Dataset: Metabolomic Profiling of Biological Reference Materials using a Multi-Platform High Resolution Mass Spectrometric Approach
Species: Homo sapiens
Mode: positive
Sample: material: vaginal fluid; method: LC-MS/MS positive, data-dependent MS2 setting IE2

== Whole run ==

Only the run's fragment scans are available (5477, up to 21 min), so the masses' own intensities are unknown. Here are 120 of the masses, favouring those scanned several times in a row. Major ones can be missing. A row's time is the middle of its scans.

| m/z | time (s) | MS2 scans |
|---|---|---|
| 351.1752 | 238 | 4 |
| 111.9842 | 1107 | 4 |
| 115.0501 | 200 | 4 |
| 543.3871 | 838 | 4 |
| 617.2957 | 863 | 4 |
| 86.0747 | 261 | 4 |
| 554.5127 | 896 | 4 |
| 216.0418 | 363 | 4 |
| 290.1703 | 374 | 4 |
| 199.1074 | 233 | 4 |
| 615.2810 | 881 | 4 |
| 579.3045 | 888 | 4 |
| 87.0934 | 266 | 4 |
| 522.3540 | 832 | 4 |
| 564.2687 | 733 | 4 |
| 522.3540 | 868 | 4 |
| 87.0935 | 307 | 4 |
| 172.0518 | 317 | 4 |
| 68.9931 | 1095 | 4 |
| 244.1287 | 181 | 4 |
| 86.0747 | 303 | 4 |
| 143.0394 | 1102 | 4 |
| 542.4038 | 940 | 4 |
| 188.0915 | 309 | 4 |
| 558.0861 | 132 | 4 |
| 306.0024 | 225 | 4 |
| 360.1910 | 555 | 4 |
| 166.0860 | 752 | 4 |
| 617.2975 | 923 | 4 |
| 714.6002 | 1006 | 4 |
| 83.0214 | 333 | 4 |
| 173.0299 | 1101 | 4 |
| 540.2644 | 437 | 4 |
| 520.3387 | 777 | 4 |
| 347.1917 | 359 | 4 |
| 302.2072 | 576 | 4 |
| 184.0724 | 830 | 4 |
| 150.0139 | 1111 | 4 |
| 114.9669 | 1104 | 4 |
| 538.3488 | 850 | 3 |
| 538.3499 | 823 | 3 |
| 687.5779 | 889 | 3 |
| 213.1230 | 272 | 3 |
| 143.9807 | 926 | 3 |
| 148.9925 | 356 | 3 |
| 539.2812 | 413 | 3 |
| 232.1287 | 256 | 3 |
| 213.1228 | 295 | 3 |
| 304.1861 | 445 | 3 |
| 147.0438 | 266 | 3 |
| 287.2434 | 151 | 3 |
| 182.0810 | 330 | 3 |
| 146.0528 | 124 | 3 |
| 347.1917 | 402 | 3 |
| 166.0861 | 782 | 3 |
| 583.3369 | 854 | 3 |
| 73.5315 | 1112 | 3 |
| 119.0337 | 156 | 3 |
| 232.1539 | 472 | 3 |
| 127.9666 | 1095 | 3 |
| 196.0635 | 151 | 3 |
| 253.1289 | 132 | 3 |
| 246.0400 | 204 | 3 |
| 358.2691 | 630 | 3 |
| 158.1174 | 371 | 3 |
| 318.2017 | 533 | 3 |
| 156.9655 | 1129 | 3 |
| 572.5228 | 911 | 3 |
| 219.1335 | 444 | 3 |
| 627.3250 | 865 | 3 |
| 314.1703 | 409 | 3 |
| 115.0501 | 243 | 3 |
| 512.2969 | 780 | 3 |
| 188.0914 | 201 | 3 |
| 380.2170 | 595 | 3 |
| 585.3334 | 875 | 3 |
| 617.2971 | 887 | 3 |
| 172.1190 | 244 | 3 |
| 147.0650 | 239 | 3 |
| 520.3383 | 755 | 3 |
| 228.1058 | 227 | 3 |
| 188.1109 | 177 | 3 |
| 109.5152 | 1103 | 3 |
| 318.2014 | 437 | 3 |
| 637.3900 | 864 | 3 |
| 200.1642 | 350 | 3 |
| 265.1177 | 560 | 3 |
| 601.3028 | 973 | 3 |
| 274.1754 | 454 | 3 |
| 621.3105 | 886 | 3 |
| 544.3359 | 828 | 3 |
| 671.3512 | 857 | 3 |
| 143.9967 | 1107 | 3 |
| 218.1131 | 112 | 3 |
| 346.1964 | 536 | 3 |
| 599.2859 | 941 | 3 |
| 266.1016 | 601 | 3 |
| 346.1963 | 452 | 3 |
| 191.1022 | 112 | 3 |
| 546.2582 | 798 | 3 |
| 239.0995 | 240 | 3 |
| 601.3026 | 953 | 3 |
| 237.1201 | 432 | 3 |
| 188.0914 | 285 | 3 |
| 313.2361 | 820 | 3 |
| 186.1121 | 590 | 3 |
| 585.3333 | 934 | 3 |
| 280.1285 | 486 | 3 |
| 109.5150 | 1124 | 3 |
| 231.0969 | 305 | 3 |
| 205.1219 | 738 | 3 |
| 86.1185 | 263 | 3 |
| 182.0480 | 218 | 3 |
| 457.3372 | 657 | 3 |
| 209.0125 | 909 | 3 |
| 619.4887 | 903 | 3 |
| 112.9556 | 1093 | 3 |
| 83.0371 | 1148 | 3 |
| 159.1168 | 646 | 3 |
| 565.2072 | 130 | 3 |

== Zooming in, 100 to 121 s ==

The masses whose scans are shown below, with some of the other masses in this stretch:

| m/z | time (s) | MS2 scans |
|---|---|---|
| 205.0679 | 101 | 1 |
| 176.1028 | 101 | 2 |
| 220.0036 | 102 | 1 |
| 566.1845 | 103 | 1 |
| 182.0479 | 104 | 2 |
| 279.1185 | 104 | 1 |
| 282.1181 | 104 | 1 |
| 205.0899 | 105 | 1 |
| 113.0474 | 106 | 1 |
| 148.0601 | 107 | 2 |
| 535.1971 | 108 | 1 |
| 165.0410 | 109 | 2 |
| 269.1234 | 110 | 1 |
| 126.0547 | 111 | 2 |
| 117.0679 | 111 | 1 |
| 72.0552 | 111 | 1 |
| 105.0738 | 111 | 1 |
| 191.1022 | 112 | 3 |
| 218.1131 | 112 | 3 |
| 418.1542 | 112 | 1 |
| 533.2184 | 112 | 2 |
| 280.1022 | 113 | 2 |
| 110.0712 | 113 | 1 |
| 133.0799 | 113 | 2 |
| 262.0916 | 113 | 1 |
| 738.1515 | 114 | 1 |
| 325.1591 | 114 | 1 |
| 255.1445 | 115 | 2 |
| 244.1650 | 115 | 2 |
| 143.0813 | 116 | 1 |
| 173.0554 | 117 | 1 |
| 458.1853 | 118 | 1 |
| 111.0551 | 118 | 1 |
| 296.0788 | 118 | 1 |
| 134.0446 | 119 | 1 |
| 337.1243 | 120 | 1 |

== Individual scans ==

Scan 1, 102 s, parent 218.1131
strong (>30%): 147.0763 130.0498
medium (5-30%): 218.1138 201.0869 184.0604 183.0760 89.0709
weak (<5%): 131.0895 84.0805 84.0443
Fragments: 147.0763 C5H11N2O3+, 130.0498 C5H8NO3+. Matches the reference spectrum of Alanyl-l-glutamine. Formula C8H15N3O4, ion [M+H]+, structure CC(N)C(=O)NC(CCC(N)=O)C(=O)O.

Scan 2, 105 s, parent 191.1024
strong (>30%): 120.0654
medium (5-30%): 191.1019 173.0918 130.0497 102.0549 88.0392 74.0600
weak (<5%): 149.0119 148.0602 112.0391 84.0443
Composition C7H15N2O4+; not identified further. Confidence 1.00.

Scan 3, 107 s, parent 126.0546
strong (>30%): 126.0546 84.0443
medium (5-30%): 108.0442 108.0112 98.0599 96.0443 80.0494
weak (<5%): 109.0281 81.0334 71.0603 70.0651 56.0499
Composition C6H8NO2+; not identified further. Possibly formed in the source. Confidence 1.00.

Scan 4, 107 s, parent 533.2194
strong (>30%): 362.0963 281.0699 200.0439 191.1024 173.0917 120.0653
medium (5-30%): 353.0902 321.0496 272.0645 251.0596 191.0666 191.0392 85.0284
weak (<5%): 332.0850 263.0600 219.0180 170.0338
Small ions: 173.0917 C7H13N2O3+, 120.0653 C4H10NO3+, 85.0284 C4H5O2+. No confident formula. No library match.

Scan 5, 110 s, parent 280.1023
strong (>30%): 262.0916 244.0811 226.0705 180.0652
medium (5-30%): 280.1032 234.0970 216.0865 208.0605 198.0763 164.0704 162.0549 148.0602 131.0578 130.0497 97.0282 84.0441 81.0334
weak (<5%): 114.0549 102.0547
C10H18NO8+; most likely C10H17NO8 as [M+H]+. No structure assigned. Confidence 0.97.
Candidates for C10H17NO8 [M+H]+, with the chance of each: O=C(O)CCC(NCC1(O)OCC(O)C1O)C(=O)O (in silico), p=0.07 | O=C(O)CCC(NCC(=O)C(O)C(O)CO)C(=O)O (in silico), p=0.04 | NC(CCC(=O)O)C(=O)OCC1OC(O)C(O)C1O, p=0.04 | other, p=0.85

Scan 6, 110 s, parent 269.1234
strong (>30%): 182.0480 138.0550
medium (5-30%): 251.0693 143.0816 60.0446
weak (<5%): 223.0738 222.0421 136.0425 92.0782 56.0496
Small ions: 143.0816 C6H11N2O2+, 138.0550 C7H8NO2+, 60.0446 C2H6NO+. No confident formula. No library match.

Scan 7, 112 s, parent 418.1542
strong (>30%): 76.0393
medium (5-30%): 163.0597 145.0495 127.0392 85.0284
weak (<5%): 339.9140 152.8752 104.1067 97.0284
Small ions: 145.0495 C6H9O4+, 127.0392 C6H7O3+, 85.0284 C4H5O2+, 76.0393 C2H6NO2+. Candidate ion formulas, none certain: C14H28NO13+, score 0.87. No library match.

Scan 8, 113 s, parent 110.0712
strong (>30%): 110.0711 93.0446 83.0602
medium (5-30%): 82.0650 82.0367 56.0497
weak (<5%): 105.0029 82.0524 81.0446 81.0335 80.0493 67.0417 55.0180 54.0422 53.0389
C5H8N3+; most likely C5H7N3 as [M+H]+. No structure assigned. Confidence 0.87.
Candidates for C5H7N3 [M+H]+, with the chance of each: 2-(1H-imidazol-5-yl)ethenamine, NC=Cc1cnc[nH]1, p=0.06 | 3,4-diaminopyridine, N=c1cc[nH]cc1N, p=0.04 | other, p=0.90

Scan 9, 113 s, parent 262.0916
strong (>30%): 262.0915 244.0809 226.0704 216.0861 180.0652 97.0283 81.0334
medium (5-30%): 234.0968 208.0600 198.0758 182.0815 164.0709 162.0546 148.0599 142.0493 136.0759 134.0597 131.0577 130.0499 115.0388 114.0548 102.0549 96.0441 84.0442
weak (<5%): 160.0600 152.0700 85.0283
Elutes with scan 5, and together they fit one molecule, C10H17NO8, as [M+H]+ there and [M+H-H2O]+ here. The ion is then C10H16NO7+.

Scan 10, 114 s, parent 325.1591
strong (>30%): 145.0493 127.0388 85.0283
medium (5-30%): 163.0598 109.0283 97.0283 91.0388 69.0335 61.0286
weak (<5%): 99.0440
C12H25N2O8+; most likely C12H24N2O8 as [M+H]+. No structure assigned. This scan alone may not settle the call. Confidence 0.82.
Candidates for C12H24N2O8 [M+H]+, with the chance of each: NC(CCCCNC(=O)C(O)C(O)C(O)C(O)CO)C(=O)O, p=0.29 | NCCCCC(NC(=O)C(O)C(O)C(O)C(O)CO)C(=O)O, p=0.09 | NCCCCC(N)C(=O)OCC(O)C(O)C(O)C(O)C(=O)O, p=0.06 | NCCCCC(NC1(O)OC(CO)C(O)C(O)C1O)C(=O)O, p=0.05 | NCCCCC(N)(C(=O)O)C1(O)OC(CO)C(O)C(O)C1O, p=0.03 | other, p=0.48

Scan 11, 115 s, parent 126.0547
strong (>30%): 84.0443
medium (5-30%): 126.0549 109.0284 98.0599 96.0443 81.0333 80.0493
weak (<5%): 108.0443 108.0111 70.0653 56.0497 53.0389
Composition C6H8NO2+; not identified further. Possibly formed in the source. Confidence 1.00.

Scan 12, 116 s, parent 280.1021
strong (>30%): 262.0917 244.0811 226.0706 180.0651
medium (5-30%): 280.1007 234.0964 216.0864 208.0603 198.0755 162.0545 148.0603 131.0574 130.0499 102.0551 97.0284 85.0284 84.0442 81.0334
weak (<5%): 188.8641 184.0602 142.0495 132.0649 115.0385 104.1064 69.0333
Assigned product ions: 262.0917 C10H16NO7+, 244.0811 C10H14NO6+, 226.0706 C10H12NO5+, 216.0864 C9H14NO5+, 180.0651 C9H10NO3+, 81.0334 C5H5O+. C10H18NO8+; most likely C10H17NO8 as [M+H]+. No structure assigned. Confidence 0.96. Class: Carboxylic acids and derivatives.
Candidates for C10H17NO8 [M+H]+, with the chance of each: O=C(O)CCC(NCC1(O)OCC(O)C1O)C(=O)O (in silico), p=0.07 | O=C(O)CCC(NCC(=O)C(O)C(O)CO)C(=O)O (in silico), p=0.04 | NC(CCC(=O)O)C(=O)OCC1OC(O)C(O)C1O, p=0.04 | other, p=0.85

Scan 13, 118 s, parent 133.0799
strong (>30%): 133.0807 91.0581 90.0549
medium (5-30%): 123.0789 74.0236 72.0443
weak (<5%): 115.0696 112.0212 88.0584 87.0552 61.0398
Composition C4H10N3O2+; not identified further. The selected precursor is its M+1 isotope peak.

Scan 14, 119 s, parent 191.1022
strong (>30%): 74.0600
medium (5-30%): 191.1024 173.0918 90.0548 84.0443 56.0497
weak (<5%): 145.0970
Composition C7H15N2O4+; not identified further. Confidence 1.00. Class: Carboxylic acids and derivatives.

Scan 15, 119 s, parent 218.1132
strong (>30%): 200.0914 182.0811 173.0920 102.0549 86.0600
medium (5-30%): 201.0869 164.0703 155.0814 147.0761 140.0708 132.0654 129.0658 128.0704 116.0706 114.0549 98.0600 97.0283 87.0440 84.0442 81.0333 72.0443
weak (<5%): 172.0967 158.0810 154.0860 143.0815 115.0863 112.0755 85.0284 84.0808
Peaks explained: 173.0920 C7H13N2O3+, 155.0814 C7H11N2O2+, 102.0549 C4H8NO2+, 98.0600 C5H8NO+, 87.0440 C4H7O2+, 86.0600 C4H8NO+. C8H16N3O4+; most likely C8H15N3O4 as [M+H]+. No structure assigned. Confidence 0.97.

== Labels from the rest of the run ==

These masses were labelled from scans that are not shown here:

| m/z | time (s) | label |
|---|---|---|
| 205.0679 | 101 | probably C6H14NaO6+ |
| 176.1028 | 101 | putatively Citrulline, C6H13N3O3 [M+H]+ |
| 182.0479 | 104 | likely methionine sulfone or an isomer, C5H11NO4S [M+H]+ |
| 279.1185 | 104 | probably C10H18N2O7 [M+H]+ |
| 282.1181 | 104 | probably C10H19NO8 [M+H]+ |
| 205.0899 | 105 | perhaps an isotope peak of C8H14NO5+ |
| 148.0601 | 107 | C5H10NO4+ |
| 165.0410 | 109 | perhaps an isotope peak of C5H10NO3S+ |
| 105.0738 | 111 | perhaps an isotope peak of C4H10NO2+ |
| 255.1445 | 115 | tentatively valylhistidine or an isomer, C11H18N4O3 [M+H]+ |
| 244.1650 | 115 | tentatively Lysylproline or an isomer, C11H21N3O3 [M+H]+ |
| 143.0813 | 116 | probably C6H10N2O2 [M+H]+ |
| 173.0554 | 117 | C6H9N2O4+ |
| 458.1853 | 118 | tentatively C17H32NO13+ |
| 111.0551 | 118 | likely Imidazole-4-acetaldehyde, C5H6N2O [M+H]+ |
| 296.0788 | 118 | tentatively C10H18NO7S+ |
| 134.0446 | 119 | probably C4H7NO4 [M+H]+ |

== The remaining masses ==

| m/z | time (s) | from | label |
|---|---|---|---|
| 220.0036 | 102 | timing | probably [M+K]+ of the molecule that gives 182.0479 (likely methionine sulfone or an isomer) |
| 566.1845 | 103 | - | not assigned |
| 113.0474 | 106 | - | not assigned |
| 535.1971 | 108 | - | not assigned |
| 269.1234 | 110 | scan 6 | not assigned |
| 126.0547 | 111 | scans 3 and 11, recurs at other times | C6H8NO2+ (perhaps background, or a peak's tail) |
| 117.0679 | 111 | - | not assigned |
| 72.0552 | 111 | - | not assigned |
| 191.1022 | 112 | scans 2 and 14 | C7H15N2O4+ |
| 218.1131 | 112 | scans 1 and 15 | putatively Alanyl-l-glutamine, C8H15N3O4 [M+H]+ |
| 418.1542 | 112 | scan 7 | not assigned |
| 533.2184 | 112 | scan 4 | not assigned |
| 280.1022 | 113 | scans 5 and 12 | probably C10H17NO8 [M+H]+ |
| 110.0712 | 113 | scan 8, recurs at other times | probably C5H7N3 [M+H]+ (perhaps background, or a peak's tail) |
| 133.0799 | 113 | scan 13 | perhaps an isotope peak of C4H10N3O2+ |
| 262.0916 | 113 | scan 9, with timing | probably [M+H-H2O]+ of the molecule that gives 280.1022 (C10H17NO8) |
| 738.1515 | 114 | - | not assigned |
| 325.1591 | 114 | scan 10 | probably C12H24N2O8 [M+H]+ |
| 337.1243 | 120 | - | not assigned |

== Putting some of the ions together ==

- At 104 s, 2 masses probably come from one molecule, likely methionine sulfone or an isomer (C5H11NO4S): 182.0479 [M+H]+ and 220.0036 [M+K]+.
- At 113 s, 2 masses probably come from one molecule, C10H17NO8: 280.1022 [M+H]+ and 262.0916 [M+H-H2O]+.